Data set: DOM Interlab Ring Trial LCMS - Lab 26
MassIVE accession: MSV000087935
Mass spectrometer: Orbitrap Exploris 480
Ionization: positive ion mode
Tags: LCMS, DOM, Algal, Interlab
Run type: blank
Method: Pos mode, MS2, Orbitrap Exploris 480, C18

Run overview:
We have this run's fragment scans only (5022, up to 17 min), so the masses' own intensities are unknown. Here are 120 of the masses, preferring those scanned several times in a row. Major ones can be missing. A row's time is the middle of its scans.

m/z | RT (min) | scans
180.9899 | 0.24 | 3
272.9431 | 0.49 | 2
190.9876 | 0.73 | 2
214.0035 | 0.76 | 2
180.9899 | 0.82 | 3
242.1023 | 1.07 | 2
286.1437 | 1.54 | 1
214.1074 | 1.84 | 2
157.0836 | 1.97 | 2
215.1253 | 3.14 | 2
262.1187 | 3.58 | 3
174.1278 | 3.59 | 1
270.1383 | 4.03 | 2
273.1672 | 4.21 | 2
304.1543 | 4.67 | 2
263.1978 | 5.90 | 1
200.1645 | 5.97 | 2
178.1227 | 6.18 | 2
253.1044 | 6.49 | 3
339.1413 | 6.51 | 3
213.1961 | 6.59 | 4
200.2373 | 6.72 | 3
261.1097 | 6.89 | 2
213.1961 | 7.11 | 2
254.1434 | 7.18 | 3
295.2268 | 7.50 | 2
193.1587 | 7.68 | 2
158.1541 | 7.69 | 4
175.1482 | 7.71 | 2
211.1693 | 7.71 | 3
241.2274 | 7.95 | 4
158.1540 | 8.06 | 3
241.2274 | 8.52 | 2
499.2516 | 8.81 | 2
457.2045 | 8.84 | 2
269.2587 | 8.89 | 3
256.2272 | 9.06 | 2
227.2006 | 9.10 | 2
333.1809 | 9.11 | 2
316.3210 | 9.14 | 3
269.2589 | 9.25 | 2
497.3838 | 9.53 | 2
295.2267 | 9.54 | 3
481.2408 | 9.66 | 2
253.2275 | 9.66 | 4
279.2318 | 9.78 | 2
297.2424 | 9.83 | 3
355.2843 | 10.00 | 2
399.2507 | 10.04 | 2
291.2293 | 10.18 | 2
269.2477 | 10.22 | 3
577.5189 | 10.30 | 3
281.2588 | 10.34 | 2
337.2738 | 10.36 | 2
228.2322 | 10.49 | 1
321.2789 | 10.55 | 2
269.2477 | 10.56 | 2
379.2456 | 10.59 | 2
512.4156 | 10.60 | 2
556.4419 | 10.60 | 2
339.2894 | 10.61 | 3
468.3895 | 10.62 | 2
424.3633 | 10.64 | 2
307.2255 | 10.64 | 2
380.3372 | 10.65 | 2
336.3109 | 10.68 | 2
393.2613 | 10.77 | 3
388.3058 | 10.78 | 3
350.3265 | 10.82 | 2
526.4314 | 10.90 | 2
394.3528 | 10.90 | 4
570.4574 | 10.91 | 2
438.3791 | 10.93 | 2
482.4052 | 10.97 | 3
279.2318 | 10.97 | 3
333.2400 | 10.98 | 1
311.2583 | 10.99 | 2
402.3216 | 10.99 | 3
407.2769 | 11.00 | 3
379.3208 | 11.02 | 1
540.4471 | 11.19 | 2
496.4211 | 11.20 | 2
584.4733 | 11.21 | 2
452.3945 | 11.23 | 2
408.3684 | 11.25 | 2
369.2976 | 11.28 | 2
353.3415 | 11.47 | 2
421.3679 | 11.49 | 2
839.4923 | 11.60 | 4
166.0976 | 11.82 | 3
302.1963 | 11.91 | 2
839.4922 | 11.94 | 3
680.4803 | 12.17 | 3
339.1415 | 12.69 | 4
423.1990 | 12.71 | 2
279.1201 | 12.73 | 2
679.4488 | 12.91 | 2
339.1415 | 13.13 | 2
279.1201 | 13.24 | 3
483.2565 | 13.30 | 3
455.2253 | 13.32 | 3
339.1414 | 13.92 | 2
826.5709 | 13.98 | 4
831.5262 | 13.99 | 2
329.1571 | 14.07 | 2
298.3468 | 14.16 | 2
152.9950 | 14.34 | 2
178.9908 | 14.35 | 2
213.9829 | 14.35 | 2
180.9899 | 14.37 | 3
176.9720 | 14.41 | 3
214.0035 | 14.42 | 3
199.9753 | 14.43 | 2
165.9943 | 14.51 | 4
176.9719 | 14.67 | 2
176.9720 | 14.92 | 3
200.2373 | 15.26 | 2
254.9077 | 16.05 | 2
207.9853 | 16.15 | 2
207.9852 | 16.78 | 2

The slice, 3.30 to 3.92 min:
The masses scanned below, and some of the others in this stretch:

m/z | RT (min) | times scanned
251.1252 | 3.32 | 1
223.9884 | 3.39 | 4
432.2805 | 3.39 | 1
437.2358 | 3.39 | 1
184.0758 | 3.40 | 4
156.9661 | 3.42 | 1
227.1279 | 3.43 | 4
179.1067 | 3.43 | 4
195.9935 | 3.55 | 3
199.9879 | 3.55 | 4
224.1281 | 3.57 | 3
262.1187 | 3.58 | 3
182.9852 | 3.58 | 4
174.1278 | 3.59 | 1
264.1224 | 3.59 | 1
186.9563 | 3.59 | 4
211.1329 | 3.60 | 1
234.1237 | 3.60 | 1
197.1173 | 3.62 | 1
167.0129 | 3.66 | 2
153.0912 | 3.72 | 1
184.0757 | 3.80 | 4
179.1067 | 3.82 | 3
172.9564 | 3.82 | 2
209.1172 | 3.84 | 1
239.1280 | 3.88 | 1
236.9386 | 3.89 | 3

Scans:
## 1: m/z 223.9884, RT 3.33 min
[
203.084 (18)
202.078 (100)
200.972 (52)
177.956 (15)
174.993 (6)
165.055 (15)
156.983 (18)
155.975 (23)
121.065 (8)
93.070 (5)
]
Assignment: Reads as metal adduct ion. Confidence 0.80.

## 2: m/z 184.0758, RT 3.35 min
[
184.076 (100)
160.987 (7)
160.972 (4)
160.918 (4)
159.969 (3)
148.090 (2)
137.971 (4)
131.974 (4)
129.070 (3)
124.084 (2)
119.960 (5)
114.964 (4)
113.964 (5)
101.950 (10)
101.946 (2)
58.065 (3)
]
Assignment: Reads as inorganic or metal-containing ion. This scan alone may not settle the call. Confidence 0.78.

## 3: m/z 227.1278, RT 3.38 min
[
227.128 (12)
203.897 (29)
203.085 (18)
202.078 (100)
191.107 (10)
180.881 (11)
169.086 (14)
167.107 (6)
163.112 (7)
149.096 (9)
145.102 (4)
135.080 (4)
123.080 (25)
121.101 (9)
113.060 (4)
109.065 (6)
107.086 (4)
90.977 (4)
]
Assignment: Likely formula C12H18O4 ([M+H]+, ion C12H19O4+). Much of the strong signal is not assigned to this ion.

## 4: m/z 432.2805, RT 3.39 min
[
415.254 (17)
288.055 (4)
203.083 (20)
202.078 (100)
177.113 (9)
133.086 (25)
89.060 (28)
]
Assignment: Best ion formula, uncertain: C18H42NO10+.

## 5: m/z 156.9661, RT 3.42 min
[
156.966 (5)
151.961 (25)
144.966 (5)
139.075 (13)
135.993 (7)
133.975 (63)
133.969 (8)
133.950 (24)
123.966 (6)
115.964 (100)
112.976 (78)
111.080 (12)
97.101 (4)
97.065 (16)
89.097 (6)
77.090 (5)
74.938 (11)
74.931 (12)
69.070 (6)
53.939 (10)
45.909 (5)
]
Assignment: Reads as inorganic or metal-containing ion. Confidence 0.80.

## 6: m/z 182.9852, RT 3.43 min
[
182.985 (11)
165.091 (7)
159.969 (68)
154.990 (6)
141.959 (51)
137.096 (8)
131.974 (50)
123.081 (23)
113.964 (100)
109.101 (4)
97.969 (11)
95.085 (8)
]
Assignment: Reads as inorganic or metal-containing ion. This scan alone may not settle the call. Confidence 0.78.

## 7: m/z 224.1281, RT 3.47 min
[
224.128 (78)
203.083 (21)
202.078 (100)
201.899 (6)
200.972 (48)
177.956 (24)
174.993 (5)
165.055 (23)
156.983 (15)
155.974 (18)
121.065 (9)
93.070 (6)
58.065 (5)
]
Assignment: Best ion formula, uncertain: C12H18NO3+. This ion alone may not settle the call. Much of the strong signal is not assigned to this ion.

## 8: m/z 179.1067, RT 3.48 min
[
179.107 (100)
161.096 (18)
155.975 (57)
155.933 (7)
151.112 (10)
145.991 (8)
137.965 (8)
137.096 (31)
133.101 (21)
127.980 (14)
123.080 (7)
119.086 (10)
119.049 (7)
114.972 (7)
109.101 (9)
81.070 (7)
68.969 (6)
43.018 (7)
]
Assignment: Ion formula C11H15O2+; adduct and structure open. Confidence 1.00.
Peaks:
- 179.107 = precursor
- 161.096 = C11H13O+ loss of H2O
- 151.112 = C10H15O+ loss of CO
- 137.096 = C9H13O+ loss of C2H2O
- 133.101 = C10H13+ loss of CH2O2
- 119.086 = C9H11+ loss of C2H4O2
- 119.049 = C8H7O+ loss of C3H8O
- 109.101 = C8H13+ loss of C3H2O2
- 81.070 = C6H9+ loss of C5H6O2
- 43.018 = C2H3O+ loss of C9H12O

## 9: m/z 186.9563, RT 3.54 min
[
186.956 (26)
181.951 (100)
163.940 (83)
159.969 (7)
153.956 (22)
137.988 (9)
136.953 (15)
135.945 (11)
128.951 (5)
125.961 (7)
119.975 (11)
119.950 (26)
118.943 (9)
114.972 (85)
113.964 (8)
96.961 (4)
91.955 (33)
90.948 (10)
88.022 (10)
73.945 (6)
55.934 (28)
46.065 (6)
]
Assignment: Reads as inorganic or metal-containing ion. Confidence 0.80.

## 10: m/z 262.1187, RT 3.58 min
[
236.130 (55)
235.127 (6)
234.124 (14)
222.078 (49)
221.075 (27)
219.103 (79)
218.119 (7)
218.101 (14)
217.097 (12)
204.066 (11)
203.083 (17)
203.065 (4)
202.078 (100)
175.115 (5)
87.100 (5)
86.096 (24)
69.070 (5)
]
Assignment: Best ion formula, uncertain: C13H16N3O3+. This scan alone may not settle the call. Much of the strong signal is not assigned to this ion.

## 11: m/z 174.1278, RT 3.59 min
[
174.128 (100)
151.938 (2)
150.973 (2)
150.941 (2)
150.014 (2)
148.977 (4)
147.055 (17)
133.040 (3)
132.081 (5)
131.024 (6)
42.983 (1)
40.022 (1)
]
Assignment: Losses from the precursor: C3H6 to 132.081. By mass alone: 132.081 C9H10N+.

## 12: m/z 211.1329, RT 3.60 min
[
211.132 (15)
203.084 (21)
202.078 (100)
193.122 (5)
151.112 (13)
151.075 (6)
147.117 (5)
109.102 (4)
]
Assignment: Likely formula C12H18O3 ([M+H]+, ion C12H19O3+). Much of the strong signal is not assigned to this ion.

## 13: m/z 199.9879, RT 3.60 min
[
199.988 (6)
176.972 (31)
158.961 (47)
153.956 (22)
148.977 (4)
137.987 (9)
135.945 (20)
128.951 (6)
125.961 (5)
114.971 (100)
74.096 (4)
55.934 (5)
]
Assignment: Reads as inorganic or metal-containing ion. Confidence 0.80.

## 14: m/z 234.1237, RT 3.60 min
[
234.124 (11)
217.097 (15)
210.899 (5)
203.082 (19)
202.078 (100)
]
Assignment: Best ion formula, uncertain: C12H16N3O2+. Much of the strong signal is not assigned to this ion.

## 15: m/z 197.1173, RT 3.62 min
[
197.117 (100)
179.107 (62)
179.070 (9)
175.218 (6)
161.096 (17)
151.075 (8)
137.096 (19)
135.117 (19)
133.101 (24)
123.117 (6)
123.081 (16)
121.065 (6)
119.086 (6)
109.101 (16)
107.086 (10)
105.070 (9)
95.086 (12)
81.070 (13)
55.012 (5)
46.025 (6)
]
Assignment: [M+H]+ of C11H16O3. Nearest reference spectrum Loliolide, CC1(C)CC(O)CC2(C)OC(=O)C=C12; the fit is partial, so an isomer is as likely.
Peaks:
- 197.117 = precursor
- 179.107 = C11H15O2+ loss of H2O
- 161.096 = C11H13O+ loss of 2 H2O
- 151.075 = C9H11O2+ loss of C2H6O
- 137.096 = C9H13O+ loss of C2H4O2
- 135.117 = C10H15+ loss of CH2O3
- 133.101 = C10H13+ loss of CH2O2 + H2O
- 123.117 = C9H15+ loss of C2H2O3
- 121.065 = C8H9O+ loss of C3H8O2
- 119.086 = C9H11+ loss of C2H6O3
- 109.101 = C8H13+ loss of C3H4O3
- 107.086 = C8H11+ loss of C3H6O3
- 105.070 = C8H9+ loss of C3H8O3
- 95.086 = C7H11+ loss of C4H6O3
- 81.070 = C6H9+ loss of C5H8O3

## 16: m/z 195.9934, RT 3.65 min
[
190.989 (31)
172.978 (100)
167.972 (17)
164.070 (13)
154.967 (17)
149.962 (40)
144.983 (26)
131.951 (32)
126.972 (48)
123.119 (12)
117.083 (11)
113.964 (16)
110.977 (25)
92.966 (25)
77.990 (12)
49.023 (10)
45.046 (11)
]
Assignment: Reads as inorganic or metal-containing ion. Confidence 0.80.

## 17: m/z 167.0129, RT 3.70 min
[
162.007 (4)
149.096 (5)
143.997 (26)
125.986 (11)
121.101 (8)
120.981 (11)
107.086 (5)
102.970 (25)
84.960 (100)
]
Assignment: Reads as inorganic or metal-containing ion. Confidence 0.80.

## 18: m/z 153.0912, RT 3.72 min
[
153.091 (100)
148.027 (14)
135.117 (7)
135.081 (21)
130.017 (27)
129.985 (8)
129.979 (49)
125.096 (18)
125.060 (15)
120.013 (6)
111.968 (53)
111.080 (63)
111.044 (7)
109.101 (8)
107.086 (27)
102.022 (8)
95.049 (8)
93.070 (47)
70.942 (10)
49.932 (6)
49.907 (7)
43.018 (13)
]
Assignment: Ion formula C9H13O2+; adduct and structure open. Confidence 0.94.
Peaks:
- 153.091 = precursor
- 135.081 = C9H11O+ loss of H2O
- 125.096 = C8H13O+ loss of CO
- 125.060 = C7H9O2+ loss of C2H4
- 111.080 = C7H11O+ loss of C2H2O
- 111.044 = C6H7O2+ loss of C3H6
- 109.101 = C8H13+ loss of CO2
- 107.086 = C8H11+ loss of CH2O2
- 95.049 = C6H7O+ loss of C3H6O
- 93.070 = C7H9+ loss of C2H4O2
- 43.018 = C2H3O+ loss of C7H10O

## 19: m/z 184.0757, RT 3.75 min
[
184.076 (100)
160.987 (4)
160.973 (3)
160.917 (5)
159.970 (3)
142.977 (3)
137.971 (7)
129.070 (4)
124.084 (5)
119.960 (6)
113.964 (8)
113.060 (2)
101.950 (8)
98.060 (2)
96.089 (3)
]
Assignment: Reads as inorganic or metal-containing ion. Confidence 0.80.

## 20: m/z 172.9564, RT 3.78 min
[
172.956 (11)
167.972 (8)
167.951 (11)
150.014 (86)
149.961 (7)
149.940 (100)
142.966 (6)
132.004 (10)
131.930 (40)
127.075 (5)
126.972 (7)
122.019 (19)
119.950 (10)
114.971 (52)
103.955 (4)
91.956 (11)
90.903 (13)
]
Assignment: Reads as inorganic or metal-containing ion. Confidence 0.80.

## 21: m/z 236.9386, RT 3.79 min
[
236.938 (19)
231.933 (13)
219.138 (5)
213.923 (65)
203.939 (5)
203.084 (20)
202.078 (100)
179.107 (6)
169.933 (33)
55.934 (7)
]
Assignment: Reads as inorganic or metal-containing ion. Confidence 0.80.

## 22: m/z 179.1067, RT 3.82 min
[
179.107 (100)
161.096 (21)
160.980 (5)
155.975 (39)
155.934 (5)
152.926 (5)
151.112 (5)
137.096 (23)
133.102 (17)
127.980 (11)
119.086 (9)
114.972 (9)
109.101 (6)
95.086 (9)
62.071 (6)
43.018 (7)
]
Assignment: Ion formula C11H15O2+; adduct and structure open. Confidence 1.00.
Peaks:
- 179.107 = precursor
- 161.096 = C11H13O+ loss of H2O
- 151.112 = C10H15O+ loss of CO
- 137.096 = C9H13O+ loss of C2H2O
- 133.102 = C10H13+ loss of CH2O2
- 119.086 = C9H11+ loss of C2H4O2
- 109.101 = C8H13+ loss of C3H2O2
- 95.086 = C7H11+ loss of C4H4O2
- 43.018 = C2H3O+ loss of C9H12O

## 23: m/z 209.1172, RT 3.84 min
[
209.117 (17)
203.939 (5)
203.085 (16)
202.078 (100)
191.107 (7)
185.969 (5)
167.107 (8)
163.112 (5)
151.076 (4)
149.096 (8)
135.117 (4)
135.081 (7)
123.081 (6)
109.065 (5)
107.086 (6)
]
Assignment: Ion formula C12H17O3+; adduct and structure open. Much of the strong signal is not assigned to this ion.

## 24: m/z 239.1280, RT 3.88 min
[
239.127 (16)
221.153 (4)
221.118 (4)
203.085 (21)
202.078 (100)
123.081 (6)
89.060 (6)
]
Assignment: Best ion formula, uncertain: C13H19O4+. This spectrum alone may not be enough to confirm it. Much of the strong signal is not assigned to this ion.

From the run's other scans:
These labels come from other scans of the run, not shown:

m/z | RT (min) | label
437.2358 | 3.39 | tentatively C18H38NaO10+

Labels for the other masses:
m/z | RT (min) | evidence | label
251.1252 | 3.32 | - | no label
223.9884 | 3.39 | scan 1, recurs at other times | probably a metal adduct ion (perhaps background, or a peak's tail)
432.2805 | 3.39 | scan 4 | tentatively C18H42NO10+
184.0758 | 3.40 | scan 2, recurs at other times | probably an inorganic or metal-containing ion (perhaps background, or a peak's tail)
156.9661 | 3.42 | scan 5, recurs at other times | probably an inorganic or metal-containing ion (perhaps background, or a peak's tail)
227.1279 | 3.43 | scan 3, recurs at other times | probably C12H18O4 [M+H]+ (the spectrum may be mixed) (perhaps background, or a peak's tail)
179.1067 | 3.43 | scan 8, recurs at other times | C11H15O2+ (perhaps background, or a peak's tail)
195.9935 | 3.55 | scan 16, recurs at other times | probably an inorganic or metal-containing ion (perhaps background, or a peak's tail)
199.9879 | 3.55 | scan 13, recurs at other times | probably an inorganic or metal-containing ion (perhaps background, or a peak's tail)
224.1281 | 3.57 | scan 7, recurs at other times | tentatively C12H18NO3+ (the spectrum may be mixed) (perhaps background, or a peak's tail)
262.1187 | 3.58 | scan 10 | tentatively C13H16N3O3+ (the spectrum may be mixed)
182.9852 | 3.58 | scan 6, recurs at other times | probably an inorganic or metal-containing ion (perhaps background, or a peak's tail)
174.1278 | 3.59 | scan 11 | no label
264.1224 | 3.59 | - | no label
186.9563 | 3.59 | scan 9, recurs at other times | probably an inorganic or metal-containing ion (perhaps background, or a peak's tail)
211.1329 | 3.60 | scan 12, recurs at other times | probably C12H18O3 [M+H]+ (the spectrum may be mixed) (perhaps background, or a peak's tail)
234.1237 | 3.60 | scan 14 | tentatively C12H16N3O2+ (the spectrum may be mixed)
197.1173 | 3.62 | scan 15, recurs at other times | tentatively Loliolide or an isomer, C11H16O3 [M+H]+ (perhaps background, or a peak's tail)
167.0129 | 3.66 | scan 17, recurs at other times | probably an inorganic or metal-containing ion (perhaps background, or a peak's tail)
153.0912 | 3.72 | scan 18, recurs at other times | C9H13O2+ (perhaps background, or a peak's tail)
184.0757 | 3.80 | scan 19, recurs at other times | probably an inorganic or metal-containing ion (perhaps background, or a peak's tail)
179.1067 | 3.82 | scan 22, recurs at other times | C11H15O2+ (perhaps background, or a peak's tail)
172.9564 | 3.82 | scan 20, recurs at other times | probably an inorganic or metal-containing ion (perhaps background, or a peak's tail)
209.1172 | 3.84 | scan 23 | probably C12H17O3+ (the spectrum may be mixed)
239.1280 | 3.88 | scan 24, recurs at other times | tentatively C13H19O4+ (the spectrum may be mixed) (perhaps background, or a peak's tail)
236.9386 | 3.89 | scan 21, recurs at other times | probably an inorganic or metal-containing ion (perhaps background, or a peak's tail)